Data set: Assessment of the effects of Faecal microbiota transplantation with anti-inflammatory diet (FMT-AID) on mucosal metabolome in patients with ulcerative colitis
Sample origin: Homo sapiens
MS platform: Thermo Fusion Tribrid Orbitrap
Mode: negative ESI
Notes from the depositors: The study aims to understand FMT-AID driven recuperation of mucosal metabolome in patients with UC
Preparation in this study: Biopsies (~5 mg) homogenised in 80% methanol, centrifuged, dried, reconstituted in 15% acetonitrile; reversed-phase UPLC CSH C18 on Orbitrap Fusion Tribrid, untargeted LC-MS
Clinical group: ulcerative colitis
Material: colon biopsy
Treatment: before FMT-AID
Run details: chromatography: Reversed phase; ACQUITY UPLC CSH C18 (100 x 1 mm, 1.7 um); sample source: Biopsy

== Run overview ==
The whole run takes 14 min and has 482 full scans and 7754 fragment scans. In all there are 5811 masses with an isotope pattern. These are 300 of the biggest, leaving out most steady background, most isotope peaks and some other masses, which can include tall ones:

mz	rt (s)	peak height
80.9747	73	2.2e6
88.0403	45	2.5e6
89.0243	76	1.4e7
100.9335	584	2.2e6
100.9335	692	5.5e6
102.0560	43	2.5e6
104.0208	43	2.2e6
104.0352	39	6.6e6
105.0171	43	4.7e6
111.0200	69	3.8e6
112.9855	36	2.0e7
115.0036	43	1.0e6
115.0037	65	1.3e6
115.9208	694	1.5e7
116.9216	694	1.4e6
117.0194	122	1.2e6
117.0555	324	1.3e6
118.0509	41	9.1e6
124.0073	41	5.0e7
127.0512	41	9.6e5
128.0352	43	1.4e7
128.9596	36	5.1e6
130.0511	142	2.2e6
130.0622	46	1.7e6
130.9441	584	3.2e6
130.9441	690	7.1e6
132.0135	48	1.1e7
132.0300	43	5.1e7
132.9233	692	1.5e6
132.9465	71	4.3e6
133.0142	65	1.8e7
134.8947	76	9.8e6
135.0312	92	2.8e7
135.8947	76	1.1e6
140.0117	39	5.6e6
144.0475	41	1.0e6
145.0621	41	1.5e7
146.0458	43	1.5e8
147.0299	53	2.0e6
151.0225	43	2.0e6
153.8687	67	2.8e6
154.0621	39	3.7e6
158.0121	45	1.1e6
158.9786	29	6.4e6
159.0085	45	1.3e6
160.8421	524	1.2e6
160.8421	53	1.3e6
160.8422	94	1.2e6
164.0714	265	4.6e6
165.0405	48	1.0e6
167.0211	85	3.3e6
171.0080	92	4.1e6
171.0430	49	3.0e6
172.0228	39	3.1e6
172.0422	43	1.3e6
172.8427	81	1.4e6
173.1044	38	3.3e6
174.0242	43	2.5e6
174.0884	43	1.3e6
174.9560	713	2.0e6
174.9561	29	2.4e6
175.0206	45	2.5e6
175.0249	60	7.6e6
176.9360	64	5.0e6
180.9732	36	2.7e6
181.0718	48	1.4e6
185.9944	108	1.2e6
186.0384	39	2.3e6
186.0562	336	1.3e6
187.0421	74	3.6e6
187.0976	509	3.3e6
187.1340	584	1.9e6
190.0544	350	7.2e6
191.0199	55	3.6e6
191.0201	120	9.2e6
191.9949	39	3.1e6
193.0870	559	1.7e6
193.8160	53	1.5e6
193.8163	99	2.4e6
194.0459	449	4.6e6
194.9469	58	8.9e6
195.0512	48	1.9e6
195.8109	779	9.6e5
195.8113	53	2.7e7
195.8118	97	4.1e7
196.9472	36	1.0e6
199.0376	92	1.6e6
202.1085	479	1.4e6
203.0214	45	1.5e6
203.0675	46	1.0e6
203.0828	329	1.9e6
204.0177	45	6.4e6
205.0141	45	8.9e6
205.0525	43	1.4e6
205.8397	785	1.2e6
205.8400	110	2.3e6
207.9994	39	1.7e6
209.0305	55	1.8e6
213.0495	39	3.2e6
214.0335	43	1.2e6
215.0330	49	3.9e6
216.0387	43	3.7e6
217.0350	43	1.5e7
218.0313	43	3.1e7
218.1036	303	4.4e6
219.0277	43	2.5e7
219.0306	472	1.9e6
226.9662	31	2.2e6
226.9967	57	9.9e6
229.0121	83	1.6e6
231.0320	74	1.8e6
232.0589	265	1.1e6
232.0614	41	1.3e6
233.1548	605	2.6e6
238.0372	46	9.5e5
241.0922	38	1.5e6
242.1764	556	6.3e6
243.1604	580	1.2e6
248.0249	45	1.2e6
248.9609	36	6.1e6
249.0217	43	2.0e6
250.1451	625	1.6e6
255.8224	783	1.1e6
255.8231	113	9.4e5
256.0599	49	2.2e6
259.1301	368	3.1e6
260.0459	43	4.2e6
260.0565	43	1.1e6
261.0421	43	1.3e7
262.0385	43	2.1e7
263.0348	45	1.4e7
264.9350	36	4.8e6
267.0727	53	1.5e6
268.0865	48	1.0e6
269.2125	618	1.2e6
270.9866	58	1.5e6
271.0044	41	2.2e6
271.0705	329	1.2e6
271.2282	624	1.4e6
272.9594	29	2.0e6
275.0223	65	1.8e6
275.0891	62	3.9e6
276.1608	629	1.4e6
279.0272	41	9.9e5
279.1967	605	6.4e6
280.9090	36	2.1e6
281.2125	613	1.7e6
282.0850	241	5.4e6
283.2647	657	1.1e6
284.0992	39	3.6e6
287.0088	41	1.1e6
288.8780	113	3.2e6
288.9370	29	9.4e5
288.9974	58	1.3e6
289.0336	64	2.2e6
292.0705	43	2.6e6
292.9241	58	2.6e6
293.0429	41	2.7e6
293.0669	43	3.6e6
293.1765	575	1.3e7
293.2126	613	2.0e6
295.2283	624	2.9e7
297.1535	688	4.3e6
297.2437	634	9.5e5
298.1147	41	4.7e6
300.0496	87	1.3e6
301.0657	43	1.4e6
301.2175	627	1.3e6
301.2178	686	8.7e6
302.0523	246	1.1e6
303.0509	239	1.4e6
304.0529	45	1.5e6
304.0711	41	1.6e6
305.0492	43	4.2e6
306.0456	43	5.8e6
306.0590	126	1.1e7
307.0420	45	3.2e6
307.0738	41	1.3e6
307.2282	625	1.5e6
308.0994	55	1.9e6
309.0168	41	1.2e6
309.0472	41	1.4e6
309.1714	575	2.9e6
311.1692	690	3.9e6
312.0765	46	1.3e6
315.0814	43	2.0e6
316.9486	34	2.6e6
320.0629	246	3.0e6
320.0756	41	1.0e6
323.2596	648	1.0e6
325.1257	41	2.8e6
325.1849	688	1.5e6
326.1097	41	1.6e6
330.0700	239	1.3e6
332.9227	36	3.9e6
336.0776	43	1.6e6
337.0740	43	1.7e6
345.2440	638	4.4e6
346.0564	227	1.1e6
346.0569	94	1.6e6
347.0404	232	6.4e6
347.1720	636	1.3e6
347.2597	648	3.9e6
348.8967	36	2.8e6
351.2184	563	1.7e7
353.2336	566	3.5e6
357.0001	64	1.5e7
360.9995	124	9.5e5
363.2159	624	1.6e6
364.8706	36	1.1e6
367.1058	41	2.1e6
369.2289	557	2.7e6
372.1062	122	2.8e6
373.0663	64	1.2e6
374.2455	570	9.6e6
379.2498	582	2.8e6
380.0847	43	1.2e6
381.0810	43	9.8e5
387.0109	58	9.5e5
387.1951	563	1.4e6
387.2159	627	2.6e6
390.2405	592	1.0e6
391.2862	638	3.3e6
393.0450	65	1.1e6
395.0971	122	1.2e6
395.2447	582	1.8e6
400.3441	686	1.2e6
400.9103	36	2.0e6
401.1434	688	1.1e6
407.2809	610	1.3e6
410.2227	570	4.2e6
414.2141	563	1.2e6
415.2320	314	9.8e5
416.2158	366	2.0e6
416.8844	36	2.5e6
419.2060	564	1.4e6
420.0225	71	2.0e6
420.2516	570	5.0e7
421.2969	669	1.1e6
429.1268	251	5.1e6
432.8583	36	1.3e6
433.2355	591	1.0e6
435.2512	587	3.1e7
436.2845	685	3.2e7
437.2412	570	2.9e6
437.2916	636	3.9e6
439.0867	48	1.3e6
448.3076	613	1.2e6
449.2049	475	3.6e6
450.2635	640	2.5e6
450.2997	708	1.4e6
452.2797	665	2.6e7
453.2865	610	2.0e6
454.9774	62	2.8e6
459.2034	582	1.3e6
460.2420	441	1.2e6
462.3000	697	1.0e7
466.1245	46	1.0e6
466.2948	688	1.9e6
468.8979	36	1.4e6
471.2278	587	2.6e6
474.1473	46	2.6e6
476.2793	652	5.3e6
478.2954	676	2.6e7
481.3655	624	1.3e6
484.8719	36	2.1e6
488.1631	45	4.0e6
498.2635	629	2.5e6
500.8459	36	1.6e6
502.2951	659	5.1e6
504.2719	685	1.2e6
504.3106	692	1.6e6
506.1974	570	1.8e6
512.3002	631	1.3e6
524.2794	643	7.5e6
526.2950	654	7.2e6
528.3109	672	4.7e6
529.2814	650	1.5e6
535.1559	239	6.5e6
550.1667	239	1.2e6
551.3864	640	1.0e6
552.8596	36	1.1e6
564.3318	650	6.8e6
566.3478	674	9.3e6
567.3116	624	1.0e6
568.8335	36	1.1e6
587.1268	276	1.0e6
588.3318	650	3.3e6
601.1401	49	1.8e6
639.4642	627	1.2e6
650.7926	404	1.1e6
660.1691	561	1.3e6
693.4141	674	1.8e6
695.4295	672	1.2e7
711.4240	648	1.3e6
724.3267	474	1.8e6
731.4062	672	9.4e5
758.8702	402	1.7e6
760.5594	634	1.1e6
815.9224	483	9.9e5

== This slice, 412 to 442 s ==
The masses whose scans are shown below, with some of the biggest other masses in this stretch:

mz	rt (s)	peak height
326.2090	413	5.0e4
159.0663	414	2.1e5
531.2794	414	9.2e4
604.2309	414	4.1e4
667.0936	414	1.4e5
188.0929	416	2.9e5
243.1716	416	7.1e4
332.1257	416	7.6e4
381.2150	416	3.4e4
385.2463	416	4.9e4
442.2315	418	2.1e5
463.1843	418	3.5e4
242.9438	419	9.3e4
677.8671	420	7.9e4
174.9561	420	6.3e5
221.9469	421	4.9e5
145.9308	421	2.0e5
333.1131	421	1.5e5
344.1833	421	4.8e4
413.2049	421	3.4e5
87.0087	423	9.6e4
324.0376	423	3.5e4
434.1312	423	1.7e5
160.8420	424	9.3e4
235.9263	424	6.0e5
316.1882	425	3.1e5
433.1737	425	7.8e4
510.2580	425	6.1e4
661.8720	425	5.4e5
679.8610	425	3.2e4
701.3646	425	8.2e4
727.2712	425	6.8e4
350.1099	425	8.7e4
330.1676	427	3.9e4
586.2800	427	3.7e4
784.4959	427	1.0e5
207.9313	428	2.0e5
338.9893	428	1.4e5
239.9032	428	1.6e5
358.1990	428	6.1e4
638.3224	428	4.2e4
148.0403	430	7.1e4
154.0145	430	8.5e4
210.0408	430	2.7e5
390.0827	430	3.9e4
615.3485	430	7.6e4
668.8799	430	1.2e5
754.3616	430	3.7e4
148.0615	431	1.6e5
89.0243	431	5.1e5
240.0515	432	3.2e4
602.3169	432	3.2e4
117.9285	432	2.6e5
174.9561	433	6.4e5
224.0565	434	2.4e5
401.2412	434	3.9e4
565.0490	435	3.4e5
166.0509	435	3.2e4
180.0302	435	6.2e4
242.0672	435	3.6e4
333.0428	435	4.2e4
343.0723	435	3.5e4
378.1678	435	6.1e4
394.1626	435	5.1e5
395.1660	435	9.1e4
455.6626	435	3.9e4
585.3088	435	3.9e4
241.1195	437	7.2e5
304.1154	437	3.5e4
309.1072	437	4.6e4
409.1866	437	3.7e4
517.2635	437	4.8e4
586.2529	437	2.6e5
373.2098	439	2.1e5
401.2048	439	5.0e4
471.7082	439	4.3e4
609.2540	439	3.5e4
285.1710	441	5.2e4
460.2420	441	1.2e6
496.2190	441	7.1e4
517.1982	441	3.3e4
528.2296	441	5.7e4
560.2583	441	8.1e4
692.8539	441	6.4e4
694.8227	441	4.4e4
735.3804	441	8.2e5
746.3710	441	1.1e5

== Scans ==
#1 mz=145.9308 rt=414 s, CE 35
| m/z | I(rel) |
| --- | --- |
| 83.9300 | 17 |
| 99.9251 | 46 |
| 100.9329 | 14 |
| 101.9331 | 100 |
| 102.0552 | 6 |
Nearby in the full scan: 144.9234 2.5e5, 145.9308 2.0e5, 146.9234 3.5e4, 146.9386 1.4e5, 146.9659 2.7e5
Likely inorganic or metal-containing ion. Estimated probability 0.80.

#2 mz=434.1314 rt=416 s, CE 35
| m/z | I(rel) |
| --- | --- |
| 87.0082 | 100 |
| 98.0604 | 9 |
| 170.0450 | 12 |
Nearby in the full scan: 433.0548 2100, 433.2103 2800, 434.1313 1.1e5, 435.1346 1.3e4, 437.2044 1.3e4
Best ion formula, uncertain: C17H24NO12-. Estimated probability 0.72.
Candidates for C17H25NO12 [M-H]-, with the chance of each: 0.33 CC(=O)NC1C(O)CC(O)(C(=O)O)OC1C(OC(C)=O)C(COC(C)=O)OC(C)=O; 0.67 other
Peaks: 170.0450 = C7H8NO4-; 98.0604 = C5H8NO-; 87.0082 = C3H3O3-

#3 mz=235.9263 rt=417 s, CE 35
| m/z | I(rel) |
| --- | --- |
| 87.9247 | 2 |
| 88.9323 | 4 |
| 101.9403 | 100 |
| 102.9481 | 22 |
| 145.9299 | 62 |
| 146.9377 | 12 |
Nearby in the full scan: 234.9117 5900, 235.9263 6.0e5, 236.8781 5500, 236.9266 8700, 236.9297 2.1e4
Likely inorganic or metal-containing ion. Estimated probability 0.80.

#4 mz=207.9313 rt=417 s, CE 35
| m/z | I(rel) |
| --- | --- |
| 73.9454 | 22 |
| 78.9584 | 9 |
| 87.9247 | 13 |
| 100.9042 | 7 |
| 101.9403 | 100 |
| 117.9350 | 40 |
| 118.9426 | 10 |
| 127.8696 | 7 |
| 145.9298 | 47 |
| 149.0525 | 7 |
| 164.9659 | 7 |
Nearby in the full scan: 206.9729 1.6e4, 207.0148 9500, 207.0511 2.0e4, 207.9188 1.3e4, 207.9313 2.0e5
Likely inorganic or metal-containing ion. A better scan would help confirm this. Estimated probability 0.78.

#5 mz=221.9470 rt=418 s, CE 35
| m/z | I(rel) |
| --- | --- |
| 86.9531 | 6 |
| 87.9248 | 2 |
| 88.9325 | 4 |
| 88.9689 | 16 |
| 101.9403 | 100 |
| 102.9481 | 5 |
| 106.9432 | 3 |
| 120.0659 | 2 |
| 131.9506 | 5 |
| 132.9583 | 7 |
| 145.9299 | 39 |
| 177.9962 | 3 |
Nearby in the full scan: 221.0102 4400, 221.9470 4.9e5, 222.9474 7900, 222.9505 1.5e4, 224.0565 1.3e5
Likely inorganic or metal-containing ion. Estimated probability 0.80.

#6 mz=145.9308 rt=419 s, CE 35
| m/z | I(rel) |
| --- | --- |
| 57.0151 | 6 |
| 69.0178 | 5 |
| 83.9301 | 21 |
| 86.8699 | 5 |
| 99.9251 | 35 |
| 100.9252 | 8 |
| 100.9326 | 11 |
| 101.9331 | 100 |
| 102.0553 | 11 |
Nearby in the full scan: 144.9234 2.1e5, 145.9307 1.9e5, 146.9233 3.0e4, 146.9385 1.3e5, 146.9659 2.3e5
Likely inorganic or metal-containing ion. Estimated probability 0.80.

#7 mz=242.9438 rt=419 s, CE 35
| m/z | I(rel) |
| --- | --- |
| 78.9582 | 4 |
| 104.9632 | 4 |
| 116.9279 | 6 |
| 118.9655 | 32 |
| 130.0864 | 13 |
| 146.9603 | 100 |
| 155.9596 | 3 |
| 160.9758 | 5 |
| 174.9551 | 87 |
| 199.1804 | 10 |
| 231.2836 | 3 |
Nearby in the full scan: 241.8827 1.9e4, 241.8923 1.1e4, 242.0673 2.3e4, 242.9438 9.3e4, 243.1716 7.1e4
Likely inorganic or metal-containing ion. A better scan would help confirm this. Estimated probability 0.78. The spectrum may be mixed.

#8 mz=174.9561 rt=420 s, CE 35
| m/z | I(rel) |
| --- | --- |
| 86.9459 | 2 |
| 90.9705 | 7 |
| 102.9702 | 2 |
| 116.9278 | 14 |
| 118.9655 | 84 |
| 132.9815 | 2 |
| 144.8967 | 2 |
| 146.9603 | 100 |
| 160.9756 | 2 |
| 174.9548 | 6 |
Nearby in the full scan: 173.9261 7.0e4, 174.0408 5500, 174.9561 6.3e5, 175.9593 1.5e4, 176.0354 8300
Reads as calcium adduct ion (CaC3H3O6-). Estimated probability 0.89.

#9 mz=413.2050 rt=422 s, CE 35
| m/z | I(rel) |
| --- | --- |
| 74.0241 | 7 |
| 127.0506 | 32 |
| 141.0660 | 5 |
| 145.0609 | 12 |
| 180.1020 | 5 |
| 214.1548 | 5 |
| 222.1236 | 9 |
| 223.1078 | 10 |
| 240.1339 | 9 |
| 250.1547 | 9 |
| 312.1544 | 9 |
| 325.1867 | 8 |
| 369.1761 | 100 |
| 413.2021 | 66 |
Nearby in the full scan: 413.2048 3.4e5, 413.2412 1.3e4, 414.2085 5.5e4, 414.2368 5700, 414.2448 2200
Likely formula C18H30N4O7 ([M-H]-, ion C18H29N4O7-). Estimated probability 0.93.
Peaks: 413.2021 = precursor; 369.1761 = C16H25N4O6- (C2H4O lost); 325.1867 = C15H25N4O4- (C3H4O3 lost); 312.1544 = C14H22N3O5- (C4H7NO2 lost); 250.1547 = C13H20N3O2- (C5H9NO5 lost); 240.1339 = C11H18N3O3- (C7H11NO4 lost); 223.1078 = C11H15N2O3- (C7H14N2O4 lost); 222.1236 = C11H16N3O2- (C7H13NO5 lost); 214.1548 = C10H20N3O2- (C8H9NO5 lost); 180.1020 = C10H14NO2-; 145.0609 = C5H9N2O3-; 141.0660 = C6H9N2O2-; 127.0506 = C5H7N2O2-; 74.0241 = C2H4NO2-

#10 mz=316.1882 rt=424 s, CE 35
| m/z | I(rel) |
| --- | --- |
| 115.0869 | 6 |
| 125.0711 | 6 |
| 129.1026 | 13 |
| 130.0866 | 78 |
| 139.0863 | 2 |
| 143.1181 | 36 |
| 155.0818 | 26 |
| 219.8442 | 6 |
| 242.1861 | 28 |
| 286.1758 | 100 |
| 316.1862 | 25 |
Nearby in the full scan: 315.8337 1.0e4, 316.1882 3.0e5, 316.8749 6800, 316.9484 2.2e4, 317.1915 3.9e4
Tentatively Ile-Ser-Val, CCC(C)C(N)C(=O)NC(CO)C(=O)NC(C(=O)O)C(C)C or a related isomer (C14H27N3O5, [M-H]-). Estimated probability 0.50. Class: Polypeptides.
Peaks: 316.1862 = precursor; 286.1758 = C13H24N3O4- (CH2O lost); 242.1861 = C12H24N3O2- (C2H2O3 lost); 155.0818 = C7H11N2O2- (C7H15NO3 lost); 143.1181 = C7H15N2O- (C7H11NO4 lost); 130.0866 = C6H12NO2- (C8H14N2O3 lost); 129.1026 = C6H13N2O- (C8H13NO4 lost); 125.0711 = C6H9N2O- (C8H17NO4 lost); 115.0869 = C5H11N2O-

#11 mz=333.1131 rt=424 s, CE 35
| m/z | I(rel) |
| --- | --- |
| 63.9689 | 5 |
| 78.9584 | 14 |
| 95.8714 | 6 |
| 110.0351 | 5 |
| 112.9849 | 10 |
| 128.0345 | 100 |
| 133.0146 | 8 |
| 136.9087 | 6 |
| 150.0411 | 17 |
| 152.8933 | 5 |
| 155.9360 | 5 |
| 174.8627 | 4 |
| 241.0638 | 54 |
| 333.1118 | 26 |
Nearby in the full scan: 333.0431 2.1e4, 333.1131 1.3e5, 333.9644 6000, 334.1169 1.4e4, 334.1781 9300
Unassigned.

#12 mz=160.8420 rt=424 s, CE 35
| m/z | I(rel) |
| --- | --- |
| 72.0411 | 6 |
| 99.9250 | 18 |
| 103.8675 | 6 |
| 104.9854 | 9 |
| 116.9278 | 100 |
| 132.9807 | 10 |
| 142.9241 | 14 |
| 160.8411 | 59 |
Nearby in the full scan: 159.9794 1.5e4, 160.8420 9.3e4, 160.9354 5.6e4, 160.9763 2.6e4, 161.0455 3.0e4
Likely inorganic or metal-containing ion. Estimated probability 0.80. The spectrum may be mixed.

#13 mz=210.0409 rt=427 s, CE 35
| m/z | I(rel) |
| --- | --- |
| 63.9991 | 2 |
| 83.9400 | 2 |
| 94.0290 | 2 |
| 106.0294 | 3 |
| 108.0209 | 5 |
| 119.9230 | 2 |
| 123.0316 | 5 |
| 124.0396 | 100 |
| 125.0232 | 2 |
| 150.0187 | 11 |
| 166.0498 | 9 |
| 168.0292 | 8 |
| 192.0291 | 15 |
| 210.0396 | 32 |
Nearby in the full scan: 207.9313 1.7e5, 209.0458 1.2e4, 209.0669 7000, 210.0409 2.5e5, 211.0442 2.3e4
Ion formula C9H8NO5-; adduct and structure open. Estimated probability 1.00. Class: Benzene and substituted derivatives.
Peaks: 210.0396 = precursor; 192.0291 = C9H6NO4- (H2O lost); 168.0292 = C7H6NO4- (C2H2O lost); 166.0498 = C8H8NO3- (CO2 lost); 150.0187 = C7H4NO3- (C2H4O2 lost); 124.0396 = C6H6NO2- (C3H2O3 lost)

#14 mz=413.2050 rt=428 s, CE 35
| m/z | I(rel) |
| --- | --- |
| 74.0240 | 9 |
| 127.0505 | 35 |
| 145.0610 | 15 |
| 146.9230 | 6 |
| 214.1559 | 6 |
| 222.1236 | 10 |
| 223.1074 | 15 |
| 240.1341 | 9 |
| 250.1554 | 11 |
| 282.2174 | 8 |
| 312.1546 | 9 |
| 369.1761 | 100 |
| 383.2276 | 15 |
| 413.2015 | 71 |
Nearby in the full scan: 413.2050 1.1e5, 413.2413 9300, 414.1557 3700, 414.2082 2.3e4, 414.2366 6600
Likely formula C18H30N4O7 ([M-H]-, ion C18H29N4O7-). Estimated probability 0.91. Class: Polypeptides.
Peaks: 413.2015 = precursor; 369.1761 = C16H25N4O6- (C2H4O lost); 312.1546 = C14H22N3O5- (C4H7NO2 lost); 282.2174 = C15H28N3O2- (C3HNO5 lost); 250.1554 = C13H20N3O2- (C5H9NO5 lost); 240.1341 = C11H18N3O3- (C7H11NO4 lost); 223.1074 = C11H15N2O3- (C7H14N2O4 lost); 222.1236 = C11H16N3O2- (C7H13NO5 lost); 145.0610 = C5H9N2O3-; 127.0505 = C5H7N2O2-; 74.0240 = C2H4NO2-

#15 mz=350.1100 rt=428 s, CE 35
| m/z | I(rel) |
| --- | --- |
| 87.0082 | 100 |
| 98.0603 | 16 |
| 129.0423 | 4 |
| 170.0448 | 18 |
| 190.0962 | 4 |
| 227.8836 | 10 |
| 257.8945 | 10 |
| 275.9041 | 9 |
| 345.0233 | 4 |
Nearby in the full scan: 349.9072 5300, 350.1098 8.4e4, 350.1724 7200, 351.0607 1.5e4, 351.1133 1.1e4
Likely formula C13H21NO10 ([M-H]-, ion C13H20NO10-). Estimated probability 0.95. Class: Organooxygen compounds.
Candidates for C13H21NO10 [M-H]-, with the chance of each: 0.49 N-Acetyl-9-O-acetylneuraminic acid, CC(=O)NC1C(O)CC(O)(C(=O)O)OC1C(O)C(O)COC(C)=O; 0.11 7-O-Acetyl-N-acetylneuraminic acid, CC(=O)NC1C(O)CC(O)(C(=O)O)OC1C(OC(C)=O)C(O)CO; 0.06 CC(=O)NC1C(OC(C)=O)CC(O)(C(=O)O)OC1C(O)C(O)CO; 0.04 CC(=O)NC1C(O)CC(O)(C(=O)O)OC1C(O)C(CO)OC(C)=O; 0.30 other
Peaks: 170.0448 = C7H8NO4- (C6H12O6 lost); 98.0603 = C5H8NO-; 87.0082 = C3H3O3-

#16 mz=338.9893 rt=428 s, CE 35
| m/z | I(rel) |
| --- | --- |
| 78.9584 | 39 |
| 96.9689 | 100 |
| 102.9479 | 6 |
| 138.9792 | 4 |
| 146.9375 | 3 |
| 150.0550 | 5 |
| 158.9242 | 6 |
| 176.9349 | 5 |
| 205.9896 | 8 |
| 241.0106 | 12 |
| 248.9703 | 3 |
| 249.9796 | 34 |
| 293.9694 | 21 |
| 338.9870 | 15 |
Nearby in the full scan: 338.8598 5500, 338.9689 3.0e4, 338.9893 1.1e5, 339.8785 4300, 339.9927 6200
Tentatively Fosfructose, O=P(O)(O)OCC1OC(O)(COP(=O)(O)O)C(O)C1O or a related isomer (C6H14O12P2, [M-H]-). A better scan would help confirm this. Estimated probability 0.52.
Peaks: 338.9870 = precursor; 241.0106 = C6H10O8P- (H3PO4 lost); 96.9689 = H2O4P-; 78.9584 = O3P-

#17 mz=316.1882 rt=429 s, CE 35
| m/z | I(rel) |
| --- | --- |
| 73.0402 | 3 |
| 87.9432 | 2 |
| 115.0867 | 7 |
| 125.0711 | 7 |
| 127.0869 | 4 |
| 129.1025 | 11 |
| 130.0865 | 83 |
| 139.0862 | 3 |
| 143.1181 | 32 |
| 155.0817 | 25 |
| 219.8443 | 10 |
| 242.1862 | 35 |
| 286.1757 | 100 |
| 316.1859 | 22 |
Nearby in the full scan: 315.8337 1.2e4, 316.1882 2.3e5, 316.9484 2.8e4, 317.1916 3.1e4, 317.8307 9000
Likely formula C14H27N3O5 ([M-H]-, ion C14H26N3O5-). Estimated probability 0.97. Class: Polypeptides.
Peaks: 316.1859 = precursor; 286.1757 = C13H24N3O4- (CH2O lost); 242.1862 = C12H24N3O2- (C2H2O3 lost); 155.0817 = C7H11N2O2- (C7H15NO3 lost); 143.1181 = C7H15N2O- (C7H11NO4 lost); 130.0865 = C6H12NO2- (C8H14N2O3 lost); 129.1025 = C6H13N2O- (C8H13NO4 lost); 127.0869 = C6H11N2O- (C8H15NO4 lost); 125.0711 = C6H9N2O- (C8H17NO4 lost); 115.0867 = C5H11N2O-

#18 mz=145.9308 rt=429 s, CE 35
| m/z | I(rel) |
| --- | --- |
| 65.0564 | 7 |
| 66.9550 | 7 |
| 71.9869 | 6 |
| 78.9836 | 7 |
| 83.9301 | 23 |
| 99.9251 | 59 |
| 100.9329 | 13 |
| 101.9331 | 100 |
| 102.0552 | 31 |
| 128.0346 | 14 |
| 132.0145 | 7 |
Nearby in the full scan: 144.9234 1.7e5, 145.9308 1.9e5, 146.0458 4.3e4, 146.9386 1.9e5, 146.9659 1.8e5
Likely inorganic or metal-containing ion. Estimated probability 0.80.

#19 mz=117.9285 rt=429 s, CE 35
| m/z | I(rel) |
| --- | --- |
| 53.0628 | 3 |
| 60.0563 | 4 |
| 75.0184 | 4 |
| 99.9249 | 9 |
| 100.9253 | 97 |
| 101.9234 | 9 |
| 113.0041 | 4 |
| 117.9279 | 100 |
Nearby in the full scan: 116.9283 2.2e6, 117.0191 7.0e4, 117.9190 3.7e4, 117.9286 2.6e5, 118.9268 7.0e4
Likely inorganic or metal-containing ion. A better scan would help confirm this. Estimated probability 0.78.

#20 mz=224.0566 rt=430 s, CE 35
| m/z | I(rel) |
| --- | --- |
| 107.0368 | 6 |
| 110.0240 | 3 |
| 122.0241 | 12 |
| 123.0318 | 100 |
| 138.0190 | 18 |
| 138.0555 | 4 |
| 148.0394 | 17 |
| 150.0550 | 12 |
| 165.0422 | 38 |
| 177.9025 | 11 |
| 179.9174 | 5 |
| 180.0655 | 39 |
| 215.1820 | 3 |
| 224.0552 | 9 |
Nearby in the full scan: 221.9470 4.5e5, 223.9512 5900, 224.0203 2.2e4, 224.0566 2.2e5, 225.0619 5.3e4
Likely formula C10H11NO5 ([M-H]-, ion C10H10NO5-). Estimated probability 0.98. Class: Benzene and substituted derivatives.
Candidates for C10H11NO5 [M-H]-, with the chance of each: 0.14 3-acetamido-4-hydroxy-5-methoxybenzoic acid, COc1cc(C(=O)O)cc(NC(C)=O)c1O; 0.07 COc1c(O)cc(C(=O)O)cc1NC(C)=O (in silico); 0.03 COc1cc(O)c(C(=O)O)cc1NC(C)=O (in silico); 0.76 other
Peaks: 224.0552 = precursor; 180.0655 = C9H10NO3- (CO2 lost); 165.0422 = C8H7NO3-•; 150.0550 = C8H8NO2- (C2H2O3 lost); 148.0394 = C8H6NO2- (C2H4O3 lost); 138.0190 = C6H4NO3- (C4H6O2 lost); 123.0318 = C6H5NO2-•; 122.0241 = C6H4NO2- (C4H6O3 lost)

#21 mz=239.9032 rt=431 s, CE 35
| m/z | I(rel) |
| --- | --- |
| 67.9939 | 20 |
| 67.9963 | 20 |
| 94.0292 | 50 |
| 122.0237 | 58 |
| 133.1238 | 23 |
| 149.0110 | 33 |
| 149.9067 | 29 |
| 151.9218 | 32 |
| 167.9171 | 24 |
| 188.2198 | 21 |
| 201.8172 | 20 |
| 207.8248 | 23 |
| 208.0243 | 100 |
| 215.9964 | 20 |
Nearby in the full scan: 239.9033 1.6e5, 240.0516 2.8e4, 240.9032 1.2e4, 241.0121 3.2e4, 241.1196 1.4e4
Likely inorganic or metal-containing ion. A better scan would help confirm this. Estimated probability 0.78.

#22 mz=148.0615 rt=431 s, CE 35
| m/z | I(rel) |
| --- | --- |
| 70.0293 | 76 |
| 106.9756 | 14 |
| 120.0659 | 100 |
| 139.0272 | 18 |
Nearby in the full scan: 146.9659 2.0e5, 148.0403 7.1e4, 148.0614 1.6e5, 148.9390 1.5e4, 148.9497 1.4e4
Likely formula C5H11NO4 ([M-H]-, ion C5H10NO4-). A better scan would help confirm this. Estimated probability 0.79.
Candidates for C5H11NO4 [M-H]-, with the chance of each: 0.39 N-[1,3-dihydroxy-2-(hydroxymethyl)propan-2-yl]formamide, O=CNC(CO)(CO)CO; 0.04 N-(2,3,4-trihydroxybutyl)formamide, O=CNCC(O)C(O)CO; 0.57 other
Peaks: 120.0659 = C4H10NO3- (CO lost); 70.0293 = C3H4NO- (C2H6O3 lost)

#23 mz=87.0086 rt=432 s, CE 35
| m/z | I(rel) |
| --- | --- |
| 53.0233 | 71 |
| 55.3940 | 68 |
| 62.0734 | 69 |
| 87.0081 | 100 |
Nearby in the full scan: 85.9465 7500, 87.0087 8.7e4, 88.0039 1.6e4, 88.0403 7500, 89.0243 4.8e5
Best ion formula, uncertain: C3H3O3-. A better scan would help confirm this. Some main peaks are unassigned, so the spectrum may be mixed.

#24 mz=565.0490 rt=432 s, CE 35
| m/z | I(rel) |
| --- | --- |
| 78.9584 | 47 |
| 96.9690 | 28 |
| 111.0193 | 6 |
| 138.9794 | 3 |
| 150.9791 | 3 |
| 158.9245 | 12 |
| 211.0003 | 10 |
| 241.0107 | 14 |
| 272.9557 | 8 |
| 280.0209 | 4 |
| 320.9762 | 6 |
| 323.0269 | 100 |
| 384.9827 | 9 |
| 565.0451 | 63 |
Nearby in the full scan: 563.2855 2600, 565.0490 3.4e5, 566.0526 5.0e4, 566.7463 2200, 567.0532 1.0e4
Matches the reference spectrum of Uridine diphosphate glucose. Formula C15H24N2O17P2, ion [M-H]-, structure O=c1nc(O)ccn1C1OC(COP(=O)(O)OP(=O)(O)OC2OC(CO)C(O)C(O)C2O)C(O)C1O. No standard was run, so an isomer is possible.
Peaks: 565.0451 = precursor; 384.9827 = C9H11N2O11P2- (C6H12O6 lost); 323.0269 = C9H12N2O9P-; 320.9762 = C6H11O11P2-; 280.0209 = C8H11NO8P-; 241.0107 = C6H10O8P-; 211.0003 = C5H8O7P-; 150.9791 = C3H4O5P-; 138.9794 = C2H4O5P-; 111.0193 = C4H3N2O2-; 96.9690 = H2O4P-; 78.9584 = O3P-

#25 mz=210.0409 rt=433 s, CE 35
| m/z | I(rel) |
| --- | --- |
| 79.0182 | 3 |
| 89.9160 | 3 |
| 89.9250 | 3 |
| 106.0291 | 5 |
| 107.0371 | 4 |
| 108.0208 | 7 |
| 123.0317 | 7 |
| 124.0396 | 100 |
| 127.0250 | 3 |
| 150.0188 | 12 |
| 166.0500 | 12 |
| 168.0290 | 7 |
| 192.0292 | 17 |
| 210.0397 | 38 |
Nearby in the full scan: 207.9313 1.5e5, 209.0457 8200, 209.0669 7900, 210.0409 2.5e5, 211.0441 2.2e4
Ion formula C9H8NO5-; adduct and structure open. Estimated probability 1.00.
Peaks: 210.0397 = precursor; 192.0292 = C9H6NO4- (H2O lost); 168.0290 = C7H6NO4- (C2H2O lost); 166.0500 = C8H8NO3- (CO2 lost); 150.0188 = C7H4NO3- (C2H4O2 lost); 124.0396 = C6H6NO2- (C3H2O3 lost); 106.0291 = C6H4NO- (C3H4O4 lost)

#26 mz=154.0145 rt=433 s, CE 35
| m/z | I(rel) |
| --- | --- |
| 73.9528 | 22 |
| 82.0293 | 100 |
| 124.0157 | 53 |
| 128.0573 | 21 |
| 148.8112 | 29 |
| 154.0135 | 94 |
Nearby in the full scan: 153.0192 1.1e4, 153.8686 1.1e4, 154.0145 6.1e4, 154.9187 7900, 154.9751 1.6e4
Likely formula C6H5NO4 ([M-H]-, ion C6H4NO4-).

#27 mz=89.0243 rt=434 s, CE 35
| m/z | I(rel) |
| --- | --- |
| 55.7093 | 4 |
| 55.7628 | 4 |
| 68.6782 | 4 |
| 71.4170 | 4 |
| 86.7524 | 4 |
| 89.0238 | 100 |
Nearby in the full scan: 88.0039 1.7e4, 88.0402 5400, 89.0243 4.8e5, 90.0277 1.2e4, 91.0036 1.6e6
Ion formula C3H5O3-; adduct and structure open. A better scan would help confirm this.

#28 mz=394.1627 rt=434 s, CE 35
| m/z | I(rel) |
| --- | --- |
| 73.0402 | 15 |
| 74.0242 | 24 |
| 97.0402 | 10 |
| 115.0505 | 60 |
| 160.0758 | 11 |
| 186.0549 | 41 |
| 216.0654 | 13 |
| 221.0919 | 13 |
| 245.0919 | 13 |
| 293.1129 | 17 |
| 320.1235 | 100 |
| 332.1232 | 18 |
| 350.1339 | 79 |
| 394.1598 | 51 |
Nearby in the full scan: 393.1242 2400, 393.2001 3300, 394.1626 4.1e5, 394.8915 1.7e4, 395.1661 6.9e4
Ion formula C18H24N3O7-; adduct and structure open. Estimated probability 1.00. Class: Polypeptides.
Peaks: 394.1598 = precursor; 350.1339 = C16H20N3O6- (C2H4O lost); 332.1232 = C16H18N3O5- (C2H6O2 lost); 320.1235 = C15H18N3O5- (C3H6O2 lost); 293.1129 = C14H17N2O5- (C4H7NO2 lost); 245.0919 = C13H13N2O3- (C5H11NO4 lost); 221.0919 = C11H13N2O3- (C7H11NO4 lost); 216.0654 = C12H10NO3- (C6H14N2O4 lost); 186.0549 = C11H8NO2-; 160.0758 = C10H10NO-; 115.0505 = C4H7N2O2-; 97.0402 = C4H5N2O-; 74.0242 = C2H4NO2-; 73.0402 = C2H5N2O-

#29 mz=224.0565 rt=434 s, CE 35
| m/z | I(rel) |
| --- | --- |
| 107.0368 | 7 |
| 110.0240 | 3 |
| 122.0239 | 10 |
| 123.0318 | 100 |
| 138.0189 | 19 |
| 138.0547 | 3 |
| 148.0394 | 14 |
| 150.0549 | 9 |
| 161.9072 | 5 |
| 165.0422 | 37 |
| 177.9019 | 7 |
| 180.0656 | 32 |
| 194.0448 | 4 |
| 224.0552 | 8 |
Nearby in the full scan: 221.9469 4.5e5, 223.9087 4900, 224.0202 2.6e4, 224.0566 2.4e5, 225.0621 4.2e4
Likely formula C10H11NO5 ([M-H]-, ion C10H10NO5-). Estimated probability 0.99. Class: Benzene and substituted derivatives.
Candidates for C10H11NO5 [M-H]-, with the chance of each: 0.14 3-acetamido-4-hydroxy-5-methoxybenzoic acid, COc1cc(C(=O)O)cc(NC(C)=O)c1O; 0.07 COc1c(O)cc(C(=O)O)cc1NC(C)=O (in silico); 0.03 COc1cc(O)c(C(=O)O)cc1NC(C)=O (in silico); 0.76 other
Peaks: 224.0552 = precursor; 180.0656 = C9H10NO3- (CO2 lost); 165.0422 = C8H7NO3-•; 150.0549 = C8H8NO2- (C2H2O3 lost); 148.0394 = C8H6NO2- (C2H4O3 lost); 138.0189 = C6H4NO3- (C4H6O2 lost); 123.0318 = C6H5NO2-•; 122.0239 = C6H4NO2- (C4H6O3 lost)

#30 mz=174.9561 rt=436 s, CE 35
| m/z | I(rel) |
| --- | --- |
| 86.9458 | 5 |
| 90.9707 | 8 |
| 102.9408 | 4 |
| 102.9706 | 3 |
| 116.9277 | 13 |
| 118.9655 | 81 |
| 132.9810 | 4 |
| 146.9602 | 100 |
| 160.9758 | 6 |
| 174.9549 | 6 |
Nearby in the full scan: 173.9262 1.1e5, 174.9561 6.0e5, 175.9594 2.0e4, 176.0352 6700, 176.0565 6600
Reads as calcium adduct ion (CaC3H3O6-). Estimated probability 0.89.

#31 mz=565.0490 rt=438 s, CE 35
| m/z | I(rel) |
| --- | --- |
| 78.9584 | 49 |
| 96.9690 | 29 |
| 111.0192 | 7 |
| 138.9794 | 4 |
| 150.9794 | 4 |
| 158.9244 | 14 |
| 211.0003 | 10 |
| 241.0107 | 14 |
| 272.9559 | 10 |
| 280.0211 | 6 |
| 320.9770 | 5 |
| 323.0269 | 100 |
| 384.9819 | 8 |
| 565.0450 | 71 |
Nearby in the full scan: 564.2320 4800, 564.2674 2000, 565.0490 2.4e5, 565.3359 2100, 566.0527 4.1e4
C15H24N2O17P2, seen as [M-H]-. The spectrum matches Uridine diphosphate glucose, O=c1nc(O)ccn1C1OC(COP(=O)(O)OP(=O)(O)OC2OC(CO)C(O)C(O)C2O)C(O)C1O (MSI level 2). No standard was run, so an isomer is possible.
Peaks: 565.0450 = precursor; 384.9819 = C9H11N2O11P2- (C6H12O6 lost); 323.0269 = C9H12N2O9P-; 320.9770 = C6H11O11P2-; 280.0211 = C8H11NO8P-; 241.0107 = C6H10O8P-; 211.0003 = C5H8O7P-; 150.9794 = C3H4O5P-; 138.9794 = C2H4O5P-; 111.0192 = C4H3N2O2-; 96.9690 = H2O4P-; 78.9584 = O3P-

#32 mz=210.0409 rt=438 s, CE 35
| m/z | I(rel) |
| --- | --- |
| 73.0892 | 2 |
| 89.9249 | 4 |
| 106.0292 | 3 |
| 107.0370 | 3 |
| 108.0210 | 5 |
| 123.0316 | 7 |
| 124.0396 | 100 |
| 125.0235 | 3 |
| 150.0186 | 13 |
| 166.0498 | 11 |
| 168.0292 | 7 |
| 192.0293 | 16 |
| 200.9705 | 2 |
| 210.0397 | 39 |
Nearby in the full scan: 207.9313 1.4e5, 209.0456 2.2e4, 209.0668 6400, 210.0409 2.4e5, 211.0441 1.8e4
Ion formula C9H8NO5-; adduct and structure open. Estimated probability 1.00. Class: Benzene and substituted derivatives.
Peaks: 210.0397 = precursor; 192.0293 = C9H6NO4- (H2O lost); 168.0292 = C7H6NO4- (C2H2O lost); 166.0498 = C8H8NO3- (CO2 lost); 150.0186 = C7H4NO3- (C2H4O2 lost); 124.0396 = C6H6NO2- (C3H2O3 lost)

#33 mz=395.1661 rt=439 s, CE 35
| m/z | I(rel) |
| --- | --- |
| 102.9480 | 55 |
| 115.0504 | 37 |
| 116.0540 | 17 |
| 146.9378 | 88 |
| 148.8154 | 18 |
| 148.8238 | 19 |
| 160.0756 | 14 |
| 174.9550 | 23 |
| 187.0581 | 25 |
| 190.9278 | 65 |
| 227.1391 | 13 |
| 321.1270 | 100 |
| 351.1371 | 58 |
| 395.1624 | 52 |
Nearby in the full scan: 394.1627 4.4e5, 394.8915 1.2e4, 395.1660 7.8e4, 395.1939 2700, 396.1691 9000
Ion formula C18H24N3O7-; adduct and structure open. What was isolated is the M+1 isotope of that ion.

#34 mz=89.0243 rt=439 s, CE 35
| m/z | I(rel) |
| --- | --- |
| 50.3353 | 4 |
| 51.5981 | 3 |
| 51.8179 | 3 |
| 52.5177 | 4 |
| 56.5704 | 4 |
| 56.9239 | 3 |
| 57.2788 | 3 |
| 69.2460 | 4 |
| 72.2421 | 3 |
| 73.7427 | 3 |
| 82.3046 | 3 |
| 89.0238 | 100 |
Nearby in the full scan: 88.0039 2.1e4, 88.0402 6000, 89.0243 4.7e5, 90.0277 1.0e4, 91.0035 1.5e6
Ion formula C3H5O3-; adduct and structure open. A better scan would help confirm this.

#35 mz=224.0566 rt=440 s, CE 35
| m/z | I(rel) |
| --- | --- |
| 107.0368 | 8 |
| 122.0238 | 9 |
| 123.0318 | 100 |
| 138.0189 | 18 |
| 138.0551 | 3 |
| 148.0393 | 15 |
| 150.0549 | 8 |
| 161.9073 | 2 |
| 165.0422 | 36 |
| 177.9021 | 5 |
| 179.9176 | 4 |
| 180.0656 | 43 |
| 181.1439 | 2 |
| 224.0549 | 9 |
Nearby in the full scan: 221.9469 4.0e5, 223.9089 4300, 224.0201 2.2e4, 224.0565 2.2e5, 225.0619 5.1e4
Likely formula C10H11NO5 ([M-H]-, ion C10H10NO5-). Estimated probability 0.99. Class: Benzene and substituted derivatives.
Candidates for C10H11NO5 [M-H]-, with the chance of each: 0.14 3-acetamido-4-hydroxy-5-methoxybenzoic acid, COc1cc(C(=O)O)cc(NC(C)=O)c1O; 0.07 COc1c(O)cc(C(=O)O)cc1NC(C)=O (in silico); 0.03 COc1cc(O)c(C(=O)O)cc1NC(C)=O (in silico); 0.76 other
Peaks: 224.0549 = precursor; 180.0656 = C9H10NO3- (CO2 lost); 165.0422 = C8H7NO3-•; 150.0549 = C8H8NO2- (C2H2O3 lost); 148.0393 = C8H6NO2- (C2H4O3 lost); 138.0189 = C6H4NO3- (C4H6O2 lost); 123.0318 = C6H5NO2-•; 122.0238 = C6H4NO2- (C4H6O3 lost)

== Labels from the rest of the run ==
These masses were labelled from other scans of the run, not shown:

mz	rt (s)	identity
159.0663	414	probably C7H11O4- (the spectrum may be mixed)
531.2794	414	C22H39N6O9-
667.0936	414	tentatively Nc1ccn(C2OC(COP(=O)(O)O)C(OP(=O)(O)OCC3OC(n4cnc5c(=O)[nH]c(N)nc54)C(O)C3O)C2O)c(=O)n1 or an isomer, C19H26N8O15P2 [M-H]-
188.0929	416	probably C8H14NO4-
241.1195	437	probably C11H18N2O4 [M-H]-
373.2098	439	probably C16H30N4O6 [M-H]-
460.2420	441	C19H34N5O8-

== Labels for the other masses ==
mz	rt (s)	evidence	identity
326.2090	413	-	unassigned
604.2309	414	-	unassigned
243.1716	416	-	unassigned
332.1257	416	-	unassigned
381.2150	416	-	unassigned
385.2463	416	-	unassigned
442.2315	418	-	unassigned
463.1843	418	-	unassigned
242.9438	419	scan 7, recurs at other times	probably an inorganic or metal-containing ion (perhaps background, or a peak's tail)
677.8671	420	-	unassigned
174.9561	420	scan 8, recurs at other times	probably a calcium adduct ion (perhaps background, or a peak's tail)
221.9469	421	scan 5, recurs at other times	probably an inorganic or metal-containing ion (perhaps background, or a peak's tail)
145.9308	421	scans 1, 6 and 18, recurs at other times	probably an inorganic or metal-containing ion (perhaps background, or a peak's tail)
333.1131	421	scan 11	unassigned
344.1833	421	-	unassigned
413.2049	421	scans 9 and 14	probably C18H30N4O7 [M-H]-
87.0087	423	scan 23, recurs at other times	tentatively C3H3O3- (the spectrum may be mixed) (perhaps background, or a peak's tail)
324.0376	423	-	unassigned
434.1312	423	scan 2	tentatively C17H24NO12-
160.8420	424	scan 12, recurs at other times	probably an inorganic or metal-containing ion (perhaps background, or a peak's tail)
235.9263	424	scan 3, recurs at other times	probably an inorganic or metal-containing ion (perhaps background, or a peak's tail)
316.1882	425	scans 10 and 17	tentatively Ile-Ser-Val or an isomer, C14H27N3O5 [M-H]-
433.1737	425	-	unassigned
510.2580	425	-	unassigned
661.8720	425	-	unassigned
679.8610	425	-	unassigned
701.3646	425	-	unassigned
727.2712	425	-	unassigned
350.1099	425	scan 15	probably C13H21NO10 [M-H]-
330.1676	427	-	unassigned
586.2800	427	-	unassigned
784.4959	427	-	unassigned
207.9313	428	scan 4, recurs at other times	probably an inorganic or metal-containing ion (perhaps background, or a peak's tail)
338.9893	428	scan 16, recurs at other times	tentatively Fosfructose or an isomer, C6H14O12P2 [M-H]- (perhaps background, or a peak's tail)
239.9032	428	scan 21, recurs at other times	probably an inorganic or metal-containing ion (perhaps background, or a peak's tail)
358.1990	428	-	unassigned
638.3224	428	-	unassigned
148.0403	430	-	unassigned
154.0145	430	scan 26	probably C6H5NO4 [M-H]-
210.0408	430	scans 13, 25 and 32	C9H8NO5-
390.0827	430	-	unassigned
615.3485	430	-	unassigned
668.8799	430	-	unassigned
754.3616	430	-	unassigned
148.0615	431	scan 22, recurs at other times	probably C5H11NO4 [M-H]- (perhaps background, or a peak's tail)
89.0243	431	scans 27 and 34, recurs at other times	probably C3H5O3- (perhaps background, or a peak's tail)
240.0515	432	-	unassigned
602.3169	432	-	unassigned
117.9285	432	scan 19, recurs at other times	probably an inorganic or metal-containing ion (perhaps background, or a peak's tail)
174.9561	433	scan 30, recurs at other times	probably a calcium adduct ion (perhaps background, or a peak's tail)
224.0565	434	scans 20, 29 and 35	probably C10H11NO5 [M-H]-
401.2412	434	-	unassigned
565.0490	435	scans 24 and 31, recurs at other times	putatively Uridine diphosphate glucose or an isomer, C15H24N2O17P2 [M-H]- (perhaps background, or a peak's tail)
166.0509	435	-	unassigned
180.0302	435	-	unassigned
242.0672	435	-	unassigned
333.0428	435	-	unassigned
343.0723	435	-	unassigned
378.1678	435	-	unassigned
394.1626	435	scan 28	C18H24N3O7-
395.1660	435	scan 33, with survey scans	probably an isotope peak of 394.1626
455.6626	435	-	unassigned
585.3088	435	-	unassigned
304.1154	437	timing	probably [M+NO3]- of the molecule that gives 241.1195 (C11H18N2O4)
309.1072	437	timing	probably [M-H+HCOONa]- of the molecule that gives 241.1195 (C11H18N2O4)
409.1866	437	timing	probably [M+Cl]- of the molecule that gives 373.2098 (C16H30N4O6)
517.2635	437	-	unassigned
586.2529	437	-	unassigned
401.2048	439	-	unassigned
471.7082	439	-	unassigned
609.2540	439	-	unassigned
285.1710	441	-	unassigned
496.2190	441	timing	probably [M+Cl]- of the molecule that gives 460.2420 (C19H35N5O8)
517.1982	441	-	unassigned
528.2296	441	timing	probably [M-H+HCOONa]- of the molecule that gives 460.2420 (C19H35N5O8)
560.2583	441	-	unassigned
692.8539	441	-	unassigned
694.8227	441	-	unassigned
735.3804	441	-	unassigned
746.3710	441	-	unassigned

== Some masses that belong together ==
- At 437 s, 3 masses probably come from one molecule, C11H18N2O4: 241.1195 [M-H]-, 304.1154 [M+NO3]- and 309.1072 [M-H+HCOONa]-.
- At 439 s, 2 masses probably come from one molecule, C16H30N4O6: 373.2098 [M-H]- and 409.1866 [M+Cl]-.
- At 441 s, 3 masses probably come from one molecule, C19H35N5O8: 460.2420 [M-H]-, 496.2190 [M+Cl]- and 528.2296 [M-H+HCOONa]-.